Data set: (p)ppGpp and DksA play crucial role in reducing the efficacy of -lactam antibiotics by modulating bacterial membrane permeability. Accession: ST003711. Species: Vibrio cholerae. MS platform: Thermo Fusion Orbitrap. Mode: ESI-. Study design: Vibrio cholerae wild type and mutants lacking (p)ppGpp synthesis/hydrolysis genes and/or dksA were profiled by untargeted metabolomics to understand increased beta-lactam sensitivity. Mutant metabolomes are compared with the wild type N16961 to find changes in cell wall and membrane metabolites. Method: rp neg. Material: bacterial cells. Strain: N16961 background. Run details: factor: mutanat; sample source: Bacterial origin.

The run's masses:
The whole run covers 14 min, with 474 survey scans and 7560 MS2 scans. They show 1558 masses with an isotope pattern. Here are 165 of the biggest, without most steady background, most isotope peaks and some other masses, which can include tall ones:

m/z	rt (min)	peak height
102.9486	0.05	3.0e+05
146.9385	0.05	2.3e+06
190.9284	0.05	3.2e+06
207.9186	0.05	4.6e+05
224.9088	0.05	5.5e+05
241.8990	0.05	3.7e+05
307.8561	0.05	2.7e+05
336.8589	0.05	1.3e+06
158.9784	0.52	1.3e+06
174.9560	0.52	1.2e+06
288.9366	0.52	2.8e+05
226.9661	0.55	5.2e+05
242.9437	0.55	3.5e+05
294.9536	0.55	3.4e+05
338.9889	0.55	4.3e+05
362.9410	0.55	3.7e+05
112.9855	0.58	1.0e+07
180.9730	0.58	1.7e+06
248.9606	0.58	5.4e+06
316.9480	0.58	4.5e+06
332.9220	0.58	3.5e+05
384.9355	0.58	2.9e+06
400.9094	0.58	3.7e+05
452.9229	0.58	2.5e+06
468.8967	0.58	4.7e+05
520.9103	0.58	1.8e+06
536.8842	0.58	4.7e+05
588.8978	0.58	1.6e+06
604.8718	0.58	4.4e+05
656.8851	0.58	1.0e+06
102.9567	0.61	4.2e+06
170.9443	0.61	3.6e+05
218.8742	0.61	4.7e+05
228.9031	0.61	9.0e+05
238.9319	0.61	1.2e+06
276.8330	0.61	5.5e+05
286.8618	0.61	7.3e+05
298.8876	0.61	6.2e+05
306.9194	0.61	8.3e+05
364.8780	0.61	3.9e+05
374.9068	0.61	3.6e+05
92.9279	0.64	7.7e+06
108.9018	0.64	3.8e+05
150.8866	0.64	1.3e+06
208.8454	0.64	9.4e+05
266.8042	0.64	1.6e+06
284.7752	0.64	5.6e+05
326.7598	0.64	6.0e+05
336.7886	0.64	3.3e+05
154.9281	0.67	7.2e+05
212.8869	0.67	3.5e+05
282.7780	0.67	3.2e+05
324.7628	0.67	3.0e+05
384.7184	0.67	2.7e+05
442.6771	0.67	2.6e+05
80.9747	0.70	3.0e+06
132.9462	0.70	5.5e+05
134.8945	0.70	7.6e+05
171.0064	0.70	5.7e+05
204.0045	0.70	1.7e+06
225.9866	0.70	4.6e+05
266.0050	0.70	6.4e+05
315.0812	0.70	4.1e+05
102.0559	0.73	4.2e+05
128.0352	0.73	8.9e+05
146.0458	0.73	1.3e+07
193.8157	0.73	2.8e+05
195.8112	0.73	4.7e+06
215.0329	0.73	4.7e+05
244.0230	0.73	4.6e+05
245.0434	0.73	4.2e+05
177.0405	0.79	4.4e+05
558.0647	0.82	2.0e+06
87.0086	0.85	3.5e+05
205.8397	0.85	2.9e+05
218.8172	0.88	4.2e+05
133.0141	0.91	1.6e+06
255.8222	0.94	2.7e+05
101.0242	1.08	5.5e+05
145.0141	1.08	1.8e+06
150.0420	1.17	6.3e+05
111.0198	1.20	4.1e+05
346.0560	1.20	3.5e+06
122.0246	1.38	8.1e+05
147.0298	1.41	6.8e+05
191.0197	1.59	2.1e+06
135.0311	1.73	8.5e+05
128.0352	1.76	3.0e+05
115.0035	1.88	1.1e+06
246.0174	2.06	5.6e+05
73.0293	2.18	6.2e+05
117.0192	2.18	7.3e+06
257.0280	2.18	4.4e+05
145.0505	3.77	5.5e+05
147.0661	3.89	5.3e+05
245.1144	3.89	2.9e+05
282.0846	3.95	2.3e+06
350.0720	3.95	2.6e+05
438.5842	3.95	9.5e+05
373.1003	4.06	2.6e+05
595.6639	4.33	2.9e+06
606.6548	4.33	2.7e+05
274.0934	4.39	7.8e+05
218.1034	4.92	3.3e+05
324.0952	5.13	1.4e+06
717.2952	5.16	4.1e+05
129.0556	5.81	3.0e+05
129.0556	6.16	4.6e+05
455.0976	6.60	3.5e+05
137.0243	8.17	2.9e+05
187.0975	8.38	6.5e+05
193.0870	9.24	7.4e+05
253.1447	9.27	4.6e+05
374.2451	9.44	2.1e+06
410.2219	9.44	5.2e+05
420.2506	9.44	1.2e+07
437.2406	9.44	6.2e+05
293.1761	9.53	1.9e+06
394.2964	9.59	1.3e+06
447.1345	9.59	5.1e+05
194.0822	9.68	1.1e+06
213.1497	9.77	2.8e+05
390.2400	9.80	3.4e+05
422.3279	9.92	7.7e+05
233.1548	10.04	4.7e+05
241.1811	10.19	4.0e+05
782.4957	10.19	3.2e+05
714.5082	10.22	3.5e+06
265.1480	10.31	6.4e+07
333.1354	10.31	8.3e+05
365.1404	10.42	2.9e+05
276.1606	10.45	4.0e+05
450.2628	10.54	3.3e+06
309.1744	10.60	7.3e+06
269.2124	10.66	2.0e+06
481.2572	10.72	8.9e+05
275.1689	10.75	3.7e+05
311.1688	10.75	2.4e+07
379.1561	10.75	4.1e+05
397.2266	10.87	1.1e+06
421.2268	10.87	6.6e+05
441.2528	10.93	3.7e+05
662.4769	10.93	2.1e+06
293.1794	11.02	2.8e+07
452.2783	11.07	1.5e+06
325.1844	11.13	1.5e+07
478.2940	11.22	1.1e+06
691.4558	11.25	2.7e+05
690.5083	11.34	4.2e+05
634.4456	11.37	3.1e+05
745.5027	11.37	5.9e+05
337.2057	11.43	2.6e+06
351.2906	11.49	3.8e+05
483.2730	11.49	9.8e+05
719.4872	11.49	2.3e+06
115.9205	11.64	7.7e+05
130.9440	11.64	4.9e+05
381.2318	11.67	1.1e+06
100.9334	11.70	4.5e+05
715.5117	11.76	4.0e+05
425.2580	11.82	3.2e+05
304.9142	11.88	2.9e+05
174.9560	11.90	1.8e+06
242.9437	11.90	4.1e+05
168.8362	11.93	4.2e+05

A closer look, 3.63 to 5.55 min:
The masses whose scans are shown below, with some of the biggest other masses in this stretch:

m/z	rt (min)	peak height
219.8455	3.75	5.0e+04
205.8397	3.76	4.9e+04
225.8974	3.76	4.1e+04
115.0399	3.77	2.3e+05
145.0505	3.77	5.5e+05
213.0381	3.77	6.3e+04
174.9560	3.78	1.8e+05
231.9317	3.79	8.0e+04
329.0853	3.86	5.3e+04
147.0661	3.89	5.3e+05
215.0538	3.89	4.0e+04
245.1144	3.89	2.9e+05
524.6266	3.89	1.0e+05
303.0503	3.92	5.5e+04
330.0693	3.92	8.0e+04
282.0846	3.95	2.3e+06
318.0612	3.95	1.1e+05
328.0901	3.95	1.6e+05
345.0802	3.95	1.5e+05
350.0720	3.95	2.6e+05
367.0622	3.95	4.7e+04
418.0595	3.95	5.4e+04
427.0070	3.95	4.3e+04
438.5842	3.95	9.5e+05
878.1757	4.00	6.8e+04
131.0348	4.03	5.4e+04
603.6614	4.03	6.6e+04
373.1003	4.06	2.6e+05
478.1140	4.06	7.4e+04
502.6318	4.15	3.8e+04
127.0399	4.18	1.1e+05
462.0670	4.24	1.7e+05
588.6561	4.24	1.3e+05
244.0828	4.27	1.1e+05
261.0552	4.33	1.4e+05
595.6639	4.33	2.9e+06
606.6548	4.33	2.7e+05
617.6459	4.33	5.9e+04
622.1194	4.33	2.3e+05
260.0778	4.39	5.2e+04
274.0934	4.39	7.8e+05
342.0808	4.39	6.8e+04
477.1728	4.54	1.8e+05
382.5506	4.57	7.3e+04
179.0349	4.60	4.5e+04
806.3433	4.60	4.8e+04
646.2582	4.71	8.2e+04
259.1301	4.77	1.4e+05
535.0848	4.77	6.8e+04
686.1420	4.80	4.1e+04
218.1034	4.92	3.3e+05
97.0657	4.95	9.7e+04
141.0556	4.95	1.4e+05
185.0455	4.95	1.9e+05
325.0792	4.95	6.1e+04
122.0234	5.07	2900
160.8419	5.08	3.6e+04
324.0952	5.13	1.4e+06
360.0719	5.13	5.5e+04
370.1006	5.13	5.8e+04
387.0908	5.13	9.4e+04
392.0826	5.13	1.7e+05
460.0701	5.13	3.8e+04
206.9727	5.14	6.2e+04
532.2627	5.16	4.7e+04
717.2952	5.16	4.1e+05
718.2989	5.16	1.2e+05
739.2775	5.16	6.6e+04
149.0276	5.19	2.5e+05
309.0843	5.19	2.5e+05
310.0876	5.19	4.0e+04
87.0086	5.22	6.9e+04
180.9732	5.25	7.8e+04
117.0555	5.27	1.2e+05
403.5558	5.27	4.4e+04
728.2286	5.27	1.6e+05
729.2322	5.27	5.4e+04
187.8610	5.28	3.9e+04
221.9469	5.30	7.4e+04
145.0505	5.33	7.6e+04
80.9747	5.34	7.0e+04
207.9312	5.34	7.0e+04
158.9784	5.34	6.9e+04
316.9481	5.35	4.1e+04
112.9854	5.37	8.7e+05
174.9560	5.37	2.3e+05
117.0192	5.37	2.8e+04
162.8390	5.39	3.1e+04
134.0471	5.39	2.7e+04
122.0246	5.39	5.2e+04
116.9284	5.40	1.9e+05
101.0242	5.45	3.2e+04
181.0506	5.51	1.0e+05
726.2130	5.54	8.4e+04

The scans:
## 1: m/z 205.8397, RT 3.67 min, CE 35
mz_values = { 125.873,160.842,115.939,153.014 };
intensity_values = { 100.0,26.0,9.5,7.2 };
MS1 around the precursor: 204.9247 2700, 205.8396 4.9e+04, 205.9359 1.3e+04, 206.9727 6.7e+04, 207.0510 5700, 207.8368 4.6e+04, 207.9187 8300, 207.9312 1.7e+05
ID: Likely inorganic or metal-containing ion. A better scan would help confirm this. Confidence 0.78.

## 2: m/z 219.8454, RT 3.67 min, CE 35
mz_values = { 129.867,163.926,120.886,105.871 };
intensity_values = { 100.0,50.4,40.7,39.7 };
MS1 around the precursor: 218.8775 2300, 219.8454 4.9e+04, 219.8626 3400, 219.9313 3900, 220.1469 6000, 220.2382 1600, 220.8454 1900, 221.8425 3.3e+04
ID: Likely inorganic or metal-containing ion. Confidence 0.65.

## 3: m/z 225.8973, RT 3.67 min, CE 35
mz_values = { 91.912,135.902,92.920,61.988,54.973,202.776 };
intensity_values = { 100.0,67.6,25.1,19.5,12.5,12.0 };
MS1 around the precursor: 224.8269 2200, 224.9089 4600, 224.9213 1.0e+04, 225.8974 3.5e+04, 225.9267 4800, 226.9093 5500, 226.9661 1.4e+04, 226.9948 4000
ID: Likely inorganic or metal-containing ion. Confidence 0.80.

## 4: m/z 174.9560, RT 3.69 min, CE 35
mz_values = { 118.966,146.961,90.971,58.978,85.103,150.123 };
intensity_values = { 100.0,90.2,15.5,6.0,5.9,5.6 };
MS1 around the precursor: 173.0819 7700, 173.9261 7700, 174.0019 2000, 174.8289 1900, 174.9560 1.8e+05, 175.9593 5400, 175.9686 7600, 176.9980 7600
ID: Reads as calcium adduct ion (CaC3H3O6-). Confidence 0.89.

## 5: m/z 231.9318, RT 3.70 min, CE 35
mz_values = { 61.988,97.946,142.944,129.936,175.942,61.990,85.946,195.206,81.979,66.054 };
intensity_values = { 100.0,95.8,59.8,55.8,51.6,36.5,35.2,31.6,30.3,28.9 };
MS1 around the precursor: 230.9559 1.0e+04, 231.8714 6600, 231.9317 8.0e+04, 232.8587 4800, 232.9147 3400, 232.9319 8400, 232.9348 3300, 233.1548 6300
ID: Likely inorganic or metal-containing ion. Confidence 0.80.

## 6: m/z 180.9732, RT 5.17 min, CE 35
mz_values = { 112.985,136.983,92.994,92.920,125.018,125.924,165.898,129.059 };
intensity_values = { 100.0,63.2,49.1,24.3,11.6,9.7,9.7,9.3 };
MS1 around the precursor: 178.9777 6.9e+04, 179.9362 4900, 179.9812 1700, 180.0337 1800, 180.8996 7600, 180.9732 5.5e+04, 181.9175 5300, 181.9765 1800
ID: Tentatively Trifluoroacetic acid, O=C(O)C(F)(F)F (C2HF3O2, [M-H+HCOONa]-). Another ion of the same compound would help confirm this. Confidence 0.69.
Assigned peaks: 112.985 C2F3O2- (CHNaO2 lost); 136.983 C2HF3NaO2- (CO2 lost)

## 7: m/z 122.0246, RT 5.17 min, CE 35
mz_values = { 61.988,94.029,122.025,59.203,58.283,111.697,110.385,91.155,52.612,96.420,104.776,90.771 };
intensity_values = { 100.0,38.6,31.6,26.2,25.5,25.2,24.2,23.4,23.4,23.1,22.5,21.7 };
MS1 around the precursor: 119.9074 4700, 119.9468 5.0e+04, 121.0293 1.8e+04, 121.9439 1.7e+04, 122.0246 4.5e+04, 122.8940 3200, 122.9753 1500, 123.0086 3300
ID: Ion formula probably C6H4NO2-. Much of the strong signal is not assigned to this ion.

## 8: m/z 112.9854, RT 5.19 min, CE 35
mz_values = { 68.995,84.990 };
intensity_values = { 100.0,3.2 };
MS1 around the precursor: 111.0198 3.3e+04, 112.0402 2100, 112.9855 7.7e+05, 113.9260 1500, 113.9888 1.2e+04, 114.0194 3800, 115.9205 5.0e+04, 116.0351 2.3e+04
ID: [M-H]- of C2HF3O2, probably Trifluoroacetic acid, O=C(O)C(F)(F)F. Confidence 0.81.
Assigned peaks: 68.995 CF3- (CO2 lost)
Structure candidates for C2HF3O2 [M-H]-, most likely first: Trifluoroacetic acid, O=C(O)C(F)(F)F, p=81%; other, p=19%

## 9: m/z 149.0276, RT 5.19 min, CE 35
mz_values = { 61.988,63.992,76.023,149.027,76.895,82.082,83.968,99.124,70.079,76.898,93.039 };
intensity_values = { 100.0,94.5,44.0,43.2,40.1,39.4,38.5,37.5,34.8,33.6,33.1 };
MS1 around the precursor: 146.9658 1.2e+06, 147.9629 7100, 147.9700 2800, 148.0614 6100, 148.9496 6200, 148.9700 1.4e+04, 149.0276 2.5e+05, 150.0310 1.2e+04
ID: Ion formula probably C5H9O3S-. A better scan would help confirm this. Much of the strong signal is not assigned to this ion.

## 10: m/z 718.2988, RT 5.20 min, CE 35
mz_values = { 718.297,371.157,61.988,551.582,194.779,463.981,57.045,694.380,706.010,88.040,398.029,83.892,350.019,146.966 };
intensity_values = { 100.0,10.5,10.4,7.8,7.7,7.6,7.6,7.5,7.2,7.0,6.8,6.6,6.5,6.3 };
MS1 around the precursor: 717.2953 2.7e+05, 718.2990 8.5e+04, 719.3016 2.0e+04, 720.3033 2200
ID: The ion is C29H45N6O15-. What was isolated is the M+1 isotope of that ion.

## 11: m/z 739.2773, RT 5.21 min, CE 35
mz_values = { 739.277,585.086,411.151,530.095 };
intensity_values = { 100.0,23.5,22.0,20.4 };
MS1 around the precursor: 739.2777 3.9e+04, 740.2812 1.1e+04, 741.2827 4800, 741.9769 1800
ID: The ion is C29H44N6NaO15-. Another ion of the same compound would help confirm this.

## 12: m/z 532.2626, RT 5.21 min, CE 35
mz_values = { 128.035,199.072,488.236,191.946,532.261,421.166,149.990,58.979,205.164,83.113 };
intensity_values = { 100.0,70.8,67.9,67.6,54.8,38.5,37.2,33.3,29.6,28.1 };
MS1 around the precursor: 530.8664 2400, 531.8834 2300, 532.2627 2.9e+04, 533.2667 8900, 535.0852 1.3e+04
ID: Likely formula C22H39N5O10 ([M-H]-, ion C22H38N5O10-). A better scan would help confirm this. Confidence 0.92.
Assigned peaks: 128.035 C5H6NO3-; 199.072 C8H11N2O4-; 488.236 C20H34N5O9- (C2H4O lost); 532.261 C22H38N5O10- (precursor)

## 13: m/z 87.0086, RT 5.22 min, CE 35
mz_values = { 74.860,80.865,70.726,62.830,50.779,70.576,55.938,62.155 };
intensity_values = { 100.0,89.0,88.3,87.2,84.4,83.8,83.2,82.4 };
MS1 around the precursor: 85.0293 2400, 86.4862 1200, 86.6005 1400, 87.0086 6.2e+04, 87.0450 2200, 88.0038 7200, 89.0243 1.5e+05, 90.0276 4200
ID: The ion is C3H3O3-. Possibly formed in the source. Much of the strong signal is not assigned to this ion.

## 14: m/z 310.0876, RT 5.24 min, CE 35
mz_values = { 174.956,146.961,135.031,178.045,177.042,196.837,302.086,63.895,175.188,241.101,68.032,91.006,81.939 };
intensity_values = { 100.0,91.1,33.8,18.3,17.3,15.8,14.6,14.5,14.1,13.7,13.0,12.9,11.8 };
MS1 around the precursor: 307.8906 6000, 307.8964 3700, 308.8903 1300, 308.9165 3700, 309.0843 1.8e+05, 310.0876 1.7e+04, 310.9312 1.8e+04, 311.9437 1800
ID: The ion is C12H13N4O6-. What was isolated is the M+1 isotope of that ion.

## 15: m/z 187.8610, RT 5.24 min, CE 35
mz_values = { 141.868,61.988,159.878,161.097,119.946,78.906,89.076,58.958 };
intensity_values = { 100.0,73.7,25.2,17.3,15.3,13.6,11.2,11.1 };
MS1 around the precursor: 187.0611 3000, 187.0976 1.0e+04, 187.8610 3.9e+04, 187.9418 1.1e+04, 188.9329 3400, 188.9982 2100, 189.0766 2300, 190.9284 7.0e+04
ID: Likely inorganic or metal-containing ion. Confidence 0.80.

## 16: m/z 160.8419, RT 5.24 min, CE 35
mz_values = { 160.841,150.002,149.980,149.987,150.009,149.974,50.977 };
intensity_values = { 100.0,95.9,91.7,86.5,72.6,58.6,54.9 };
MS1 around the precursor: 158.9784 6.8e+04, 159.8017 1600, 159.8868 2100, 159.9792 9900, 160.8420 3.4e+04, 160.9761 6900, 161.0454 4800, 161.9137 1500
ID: Likely inorganic or metal-containing ion. A better scan would help confirm this. Confidence 0.78.

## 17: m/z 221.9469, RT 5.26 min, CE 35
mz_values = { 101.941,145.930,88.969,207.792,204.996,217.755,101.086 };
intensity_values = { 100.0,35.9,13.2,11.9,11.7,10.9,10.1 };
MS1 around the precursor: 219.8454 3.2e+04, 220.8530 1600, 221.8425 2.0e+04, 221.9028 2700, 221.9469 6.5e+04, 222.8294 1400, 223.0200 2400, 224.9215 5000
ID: Likely inorganic or metal-containing ion. Confidence 0.80.

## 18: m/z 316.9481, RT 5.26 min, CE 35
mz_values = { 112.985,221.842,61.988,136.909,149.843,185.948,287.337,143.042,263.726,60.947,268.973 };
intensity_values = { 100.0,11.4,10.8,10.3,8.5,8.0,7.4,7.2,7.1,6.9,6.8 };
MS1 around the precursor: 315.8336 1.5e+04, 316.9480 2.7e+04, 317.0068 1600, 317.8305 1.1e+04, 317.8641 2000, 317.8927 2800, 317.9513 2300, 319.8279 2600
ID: Likely inorganic or metal-containing ion. Confidence 0.80.

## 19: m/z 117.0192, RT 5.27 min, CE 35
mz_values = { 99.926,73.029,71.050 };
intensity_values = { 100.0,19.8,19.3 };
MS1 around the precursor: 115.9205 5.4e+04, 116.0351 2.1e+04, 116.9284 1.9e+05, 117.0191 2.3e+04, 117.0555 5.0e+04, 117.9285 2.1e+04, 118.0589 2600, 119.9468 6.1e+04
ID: Ion formula probably C4H5O4-. A better scan would help confirm this. Much of the strong signal is not assigned to this ion. The spectrum may be mixed.

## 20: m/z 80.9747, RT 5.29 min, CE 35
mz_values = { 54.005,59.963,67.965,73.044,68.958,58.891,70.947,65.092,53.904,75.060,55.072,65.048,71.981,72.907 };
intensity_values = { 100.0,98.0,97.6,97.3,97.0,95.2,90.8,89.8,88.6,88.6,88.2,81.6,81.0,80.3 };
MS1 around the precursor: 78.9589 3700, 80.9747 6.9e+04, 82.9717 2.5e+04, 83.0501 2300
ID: Likely inorganic or metal-containing ion. Confidence 0.65.

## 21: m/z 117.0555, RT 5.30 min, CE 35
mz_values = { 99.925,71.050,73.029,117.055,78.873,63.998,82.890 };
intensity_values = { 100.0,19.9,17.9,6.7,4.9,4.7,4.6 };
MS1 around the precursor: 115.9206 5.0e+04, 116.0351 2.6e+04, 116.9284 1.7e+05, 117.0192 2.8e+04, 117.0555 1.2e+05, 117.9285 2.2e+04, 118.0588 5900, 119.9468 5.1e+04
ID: The ion is C5H9O3-. A better scan would help confirm this. The spectrum may be mixed.

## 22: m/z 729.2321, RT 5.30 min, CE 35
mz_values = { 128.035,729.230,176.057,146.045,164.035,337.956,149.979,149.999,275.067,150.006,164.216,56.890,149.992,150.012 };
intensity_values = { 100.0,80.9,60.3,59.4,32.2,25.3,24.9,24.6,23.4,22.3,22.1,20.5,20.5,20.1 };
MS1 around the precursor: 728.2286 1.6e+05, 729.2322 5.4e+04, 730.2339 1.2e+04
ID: The ion is C30H34N9O13-. What was isolated is the M+1 isotope of that ion. Confidence 0.96.

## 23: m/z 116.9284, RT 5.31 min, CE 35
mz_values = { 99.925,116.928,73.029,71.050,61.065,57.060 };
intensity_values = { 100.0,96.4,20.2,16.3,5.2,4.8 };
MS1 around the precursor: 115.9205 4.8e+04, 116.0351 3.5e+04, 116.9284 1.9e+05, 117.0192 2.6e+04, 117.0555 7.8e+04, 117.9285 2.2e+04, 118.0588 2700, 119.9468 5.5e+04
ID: Likely inorganic or metal-containing ion. A better scan would help confirm this. Confidence 0.78.

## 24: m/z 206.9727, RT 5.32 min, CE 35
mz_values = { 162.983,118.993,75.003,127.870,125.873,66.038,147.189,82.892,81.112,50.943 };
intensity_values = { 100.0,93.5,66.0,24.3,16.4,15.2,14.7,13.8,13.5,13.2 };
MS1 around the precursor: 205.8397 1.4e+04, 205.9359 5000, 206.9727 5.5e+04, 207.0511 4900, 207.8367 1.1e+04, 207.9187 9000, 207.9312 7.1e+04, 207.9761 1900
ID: Likely inorganic or metal-containing ion. A better scan would help confirm this. Confidence 0.78.

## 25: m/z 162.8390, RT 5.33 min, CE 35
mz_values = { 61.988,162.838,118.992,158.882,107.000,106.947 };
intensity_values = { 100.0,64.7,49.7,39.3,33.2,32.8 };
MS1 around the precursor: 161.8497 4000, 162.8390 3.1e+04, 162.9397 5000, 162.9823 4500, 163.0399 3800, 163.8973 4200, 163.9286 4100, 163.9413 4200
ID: Likely inorganic or metal-containing ion. Confidence 0.65.

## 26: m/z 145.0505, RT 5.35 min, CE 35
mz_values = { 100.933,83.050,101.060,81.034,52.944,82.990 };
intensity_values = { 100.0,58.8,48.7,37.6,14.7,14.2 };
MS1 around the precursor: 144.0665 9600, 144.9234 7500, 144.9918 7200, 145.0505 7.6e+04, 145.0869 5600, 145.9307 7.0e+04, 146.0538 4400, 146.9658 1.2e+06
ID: The ion is C6H9O4-. Confidence 1.00. Class: Fatty Acyls.
Assigned peaks: 81.034 C5H5O- (CH2O2 + H2O lost); 83.050 C5H7O- (CH2O3 lost); 101.060 C5H9O2- (CO2 lost)

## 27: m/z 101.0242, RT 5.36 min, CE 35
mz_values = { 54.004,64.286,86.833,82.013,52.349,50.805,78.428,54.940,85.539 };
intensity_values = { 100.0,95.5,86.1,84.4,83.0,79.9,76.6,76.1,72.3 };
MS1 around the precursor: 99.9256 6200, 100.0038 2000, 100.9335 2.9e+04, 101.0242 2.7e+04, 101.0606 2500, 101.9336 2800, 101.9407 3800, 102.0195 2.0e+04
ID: Ion formula probably C4H5O3-. Possibly formed in the source. Much of the strong signal is not assigned to this ion. The spectrum may be mixed.

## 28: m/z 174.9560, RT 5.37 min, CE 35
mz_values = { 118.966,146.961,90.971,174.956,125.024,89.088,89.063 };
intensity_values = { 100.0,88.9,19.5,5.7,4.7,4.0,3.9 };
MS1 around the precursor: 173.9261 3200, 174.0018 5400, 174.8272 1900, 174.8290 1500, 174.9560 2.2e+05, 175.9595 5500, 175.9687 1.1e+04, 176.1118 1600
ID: Reads as calcium adduct ion (CaC3H3O6-). Confidence 0.89.

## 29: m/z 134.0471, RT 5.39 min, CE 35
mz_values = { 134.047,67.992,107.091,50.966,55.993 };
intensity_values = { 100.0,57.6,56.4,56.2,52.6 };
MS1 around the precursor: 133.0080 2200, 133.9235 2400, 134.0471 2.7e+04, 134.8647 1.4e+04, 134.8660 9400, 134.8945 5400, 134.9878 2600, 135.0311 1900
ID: Ion formula probably C5H4N5-. A better scan would help confirm this. Much of the strong signal is not assigned to this ion.

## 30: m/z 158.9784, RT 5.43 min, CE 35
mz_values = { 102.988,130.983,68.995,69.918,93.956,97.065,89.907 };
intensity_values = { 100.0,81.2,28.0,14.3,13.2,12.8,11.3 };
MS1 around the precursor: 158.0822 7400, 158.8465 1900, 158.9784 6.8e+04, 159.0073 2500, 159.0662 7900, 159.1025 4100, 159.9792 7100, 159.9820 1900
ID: Reads as magnesium adduct ion (MgC3H3O6-). A better scan would help confirm this. Confidence 0.84.

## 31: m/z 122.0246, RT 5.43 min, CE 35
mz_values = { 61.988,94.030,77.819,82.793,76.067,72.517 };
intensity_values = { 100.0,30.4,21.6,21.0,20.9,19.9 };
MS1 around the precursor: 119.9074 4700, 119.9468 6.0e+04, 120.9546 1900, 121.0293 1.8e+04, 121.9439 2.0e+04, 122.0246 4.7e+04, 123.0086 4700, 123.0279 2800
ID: Ion formula probably C6H4NO2-. A better scan would help confirm this. Much of the strong signal is not assigned to this ion.

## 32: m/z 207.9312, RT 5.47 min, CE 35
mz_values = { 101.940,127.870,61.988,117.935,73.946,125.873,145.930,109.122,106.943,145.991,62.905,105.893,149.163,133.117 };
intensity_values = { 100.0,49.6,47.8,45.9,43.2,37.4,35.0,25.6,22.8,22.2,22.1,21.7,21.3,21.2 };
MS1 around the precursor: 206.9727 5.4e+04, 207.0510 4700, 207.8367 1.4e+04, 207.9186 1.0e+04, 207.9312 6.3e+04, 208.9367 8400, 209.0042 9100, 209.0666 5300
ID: Likely inorganic or metal-containing ion. Confidence 0.80.

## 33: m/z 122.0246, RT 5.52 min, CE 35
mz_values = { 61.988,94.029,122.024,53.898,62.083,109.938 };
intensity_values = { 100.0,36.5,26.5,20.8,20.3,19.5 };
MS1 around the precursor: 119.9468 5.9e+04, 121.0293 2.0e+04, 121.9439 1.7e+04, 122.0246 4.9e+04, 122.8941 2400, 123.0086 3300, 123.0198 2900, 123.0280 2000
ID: Ion formula probably C6H4NO2-. A better scan would help confirm this. Much of the strong signal is not assigned to this ion.

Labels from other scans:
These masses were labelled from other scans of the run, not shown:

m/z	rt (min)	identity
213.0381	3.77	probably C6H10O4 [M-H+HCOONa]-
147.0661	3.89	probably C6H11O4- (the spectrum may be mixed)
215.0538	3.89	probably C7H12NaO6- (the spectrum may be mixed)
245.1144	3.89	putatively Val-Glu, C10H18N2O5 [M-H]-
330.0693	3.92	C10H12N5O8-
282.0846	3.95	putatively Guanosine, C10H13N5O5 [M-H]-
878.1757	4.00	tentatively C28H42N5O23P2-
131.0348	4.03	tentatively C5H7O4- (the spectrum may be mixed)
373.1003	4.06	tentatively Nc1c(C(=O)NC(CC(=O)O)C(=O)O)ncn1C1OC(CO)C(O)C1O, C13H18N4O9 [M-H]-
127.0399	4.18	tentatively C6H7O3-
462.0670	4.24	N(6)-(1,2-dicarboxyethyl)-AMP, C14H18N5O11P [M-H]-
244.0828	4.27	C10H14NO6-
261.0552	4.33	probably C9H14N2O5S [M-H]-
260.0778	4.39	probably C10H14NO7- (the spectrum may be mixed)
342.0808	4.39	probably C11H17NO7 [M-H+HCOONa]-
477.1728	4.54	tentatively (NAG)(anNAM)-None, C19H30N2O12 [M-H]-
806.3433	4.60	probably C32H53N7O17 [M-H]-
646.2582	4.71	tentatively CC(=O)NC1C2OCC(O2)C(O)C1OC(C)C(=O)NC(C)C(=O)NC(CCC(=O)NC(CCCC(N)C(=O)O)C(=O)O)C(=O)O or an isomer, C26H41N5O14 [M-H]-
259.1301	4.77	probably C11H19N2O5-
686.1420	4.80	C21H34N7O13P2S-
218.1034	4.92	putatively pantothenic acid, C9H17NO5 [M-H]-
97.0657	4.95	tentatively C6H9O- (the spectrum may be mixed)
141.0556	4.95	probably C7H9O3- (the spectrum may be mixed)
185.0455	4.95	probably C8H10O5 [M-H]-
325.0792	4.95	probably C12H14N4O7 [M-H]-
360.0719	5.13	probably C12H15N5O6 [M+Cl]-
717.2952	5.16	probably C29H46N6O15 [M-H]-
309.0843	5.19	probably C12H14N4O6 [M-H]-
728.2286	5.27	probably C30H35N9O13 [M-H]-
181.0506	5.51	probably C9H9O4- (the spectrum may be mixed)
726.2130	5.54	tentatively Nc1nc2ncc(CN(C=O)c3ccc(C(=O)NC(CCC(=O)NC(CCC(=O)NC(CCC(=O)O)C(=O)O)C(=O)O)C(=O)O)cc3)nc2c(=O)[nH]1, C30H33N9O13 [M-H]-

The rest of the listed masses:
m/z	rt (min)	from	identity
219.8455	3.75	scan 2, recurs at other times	probably an inorganic or metal-containing ion (perhaps background, or a peak's tail)
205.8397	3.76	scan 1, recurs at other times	probably an inorganic or metal-containing ion (perhaps background, or a peak's tail)
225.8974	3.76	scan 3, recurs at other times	probably an inorganic or metal-containing ion (perhaps background, or a peak's tail)
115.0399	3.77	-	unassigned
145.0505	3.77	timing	probably [M-H]- of the molecule that gives 213.0381 (C6H10O4)
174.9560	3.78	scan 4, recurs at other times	probably a calcium adduct ion (perhaps background, or a peak's tail)
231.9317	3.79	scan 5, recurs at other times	probably an inorganic or metal-containing ion (perhaps background, or a peak's tail)
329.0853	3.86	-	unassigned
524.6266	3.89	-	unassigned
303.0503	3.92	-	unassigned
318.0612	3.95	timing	probably [M+Cl]- of the molecule that gives 282.0846 (putatively Guanosine)
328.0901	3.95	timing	probably [M+HCOO]- of the molecule that gives 282.0846 (putatively Guanosine)
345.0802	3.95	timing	probably [M+NO3]- of the molecule that gives 282.0846 (putatively Guanosine)
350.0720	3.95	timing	probably [M-H+HCOONa]- of the molecule that gives 282.0846 (putatively Guanosine)
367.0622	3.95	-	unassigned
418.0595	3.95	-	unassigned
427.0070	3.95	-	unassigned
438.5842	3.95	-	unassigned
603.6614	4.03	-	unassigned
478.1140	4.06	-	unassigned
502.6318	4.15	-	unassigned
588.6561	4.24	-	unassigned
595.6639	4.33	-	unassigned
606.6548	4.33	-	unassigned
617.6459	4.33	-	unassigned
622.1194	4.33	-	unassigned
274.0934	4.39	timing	probably [M-H]- of the molecule that gives 342.0808 (C11H17NO7)
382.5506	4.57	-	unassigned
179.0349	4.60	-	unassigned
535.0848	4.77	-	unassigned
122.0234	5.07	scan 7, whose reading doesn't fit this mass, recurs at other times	unassigned (perhaps background, or a peak's tail)
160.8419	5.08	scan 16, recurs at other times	probably an inorganic or metal-containing ion (perhaps background, or a peak's tail)
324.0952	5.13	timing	probably [M-H]- of the molecule that gives 360.0719 (C12H15N5O6)
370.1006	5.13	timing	probably [M+HCOO]- of the molecule that gives 360.0719 (C12H15N5O6)
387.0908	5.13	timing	probably [M+NO3]- of the molecule that gives 360.0719 (C12H15N5O6)
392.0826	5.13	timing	probably [M-H+HCOONa]- of the molecule that gives 360.0719 (C12H15N5O6)
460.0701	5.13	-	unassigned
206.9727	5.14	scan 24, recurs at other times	probably an inorganic or metal-containing ion (perhaps background, or a peak's tail)
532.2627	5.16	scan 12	probably C22H39N5O10 [M-H]-
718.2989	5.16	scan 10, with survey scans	probably an isotope peak of 717.2952
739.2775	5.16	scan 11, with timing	probably [M+Na-2H]- of the molecule that gives 717.2952 (C29H46N6O15)
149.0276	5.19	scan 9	tentatively C5H9O3S- (the spectrum may be mixed)
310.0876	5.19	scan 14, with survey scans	probably an isotope peak of 309.0843
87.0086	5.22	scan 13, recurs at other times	probably C3H3O3- (the spectrum may be mixed) (perhaps background, or a peak's tail)
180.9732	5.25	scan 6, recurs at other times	tentatively Trifluoroacetic acid, C2HF3O2 [M-H+HCOONa]-, usually a lab contaminant (perhaps background, or a peak's tail)
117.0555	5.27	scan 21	probably C5H9O3- (the spectrum may be mixed)
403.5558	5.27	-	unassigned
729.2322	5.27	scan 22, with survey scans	probably an isotope peak of 728.2286
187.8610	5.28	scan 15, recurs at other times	probably an inorganic or metal-containing ion (perhaps background, or a peak's tail)
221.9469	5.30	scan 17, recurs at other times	probably an inorganic or metal-containing ion (perhaps background, or a peak's tail)
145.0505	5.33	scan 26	C6H9O4-
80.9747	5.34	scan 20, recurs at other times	probably an inorganic or metal-containing ion (perhaps background, or a peak's tail)
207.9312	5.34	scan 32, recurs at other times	probably an inorganic or metal-containing ion (perhaps background, or a peak's tail)
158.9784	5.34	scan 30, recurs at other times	probably a magnesium adduct ion (perhaps background, or a peak's tail)
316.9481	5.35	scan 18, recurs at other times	probably an inorganic or metal-containing ion (perhaps background, or a peak's tail)
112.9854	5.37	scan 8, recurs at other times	likely Trifluoroacetic acid, C2HF3O2 [M-H]-, usually a lab contaminant (perhaps background, or a peak's tail)
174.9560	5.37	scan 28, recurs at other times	probably a calcium adduct ion (perhaps background, or a peak's tail)
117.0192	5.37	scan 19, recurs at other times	tentatively C4H5O4- (the spectrum may be mixed) (perhaps background, or a peak's tail)
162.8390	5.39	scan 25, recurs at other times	probably an inorganic or metal-containing ion (perhaps background, or a peak's tail)
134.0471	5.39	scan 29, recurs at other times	tentatively C5H4N5- (the spectrum may be mixed) (perhaps background, or a peak's tail)
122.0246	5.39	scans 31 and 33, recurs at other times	tentatively C6H4NO2- (the spectrum may be mixed) (perhaps background, or a peak's tail)
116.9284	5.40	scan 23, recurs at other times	probably an inorganic or metal-containing ion (perhaps background, or a peak's tail)
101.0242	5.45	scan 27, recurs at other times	tentatively C4H5O3- (the spectrum may be mixed) (perhaps background, or a peak's tail)

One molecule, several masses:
- At 3.77 min, 2 masses probably come from one molecule, C6H10O4: 213.0381 [M-H+HCOONa]- and 145.0505 [M-H]-.
- At 3.95 min, 5 masses probably come from one molecule, putatively Guanosine (C10H13N5O5): 282.0846 [M-H]-, 328.0901 [M+HCOO]-, 318.0612 [M+Cl]-, 345.0802 [M+NO3]- and 350.0720 [M-H+HCOONa]-.
- At 4.39 min, 2 masses probably come from one molecule, C11H17NO7: 342.0808 [M-H+HCOONa]- and 274.0934 [M-H]-.
- At 5.13 min, 5 masses probably come from one molecule, C12H15N5O6: 360.0719 [M+Cl]-, 324.0952 [M-H]-, 370.1006 [M+HCOO]-, 387.0908 [M+NO3]- and 392.0826 [M-H+HCOONa]-.
- At 5.16 min, 2 masses probably come from one molecule, C29H46N6O15: 717.2952 [M-H]- and 739.2775 [M+Na-2H]-.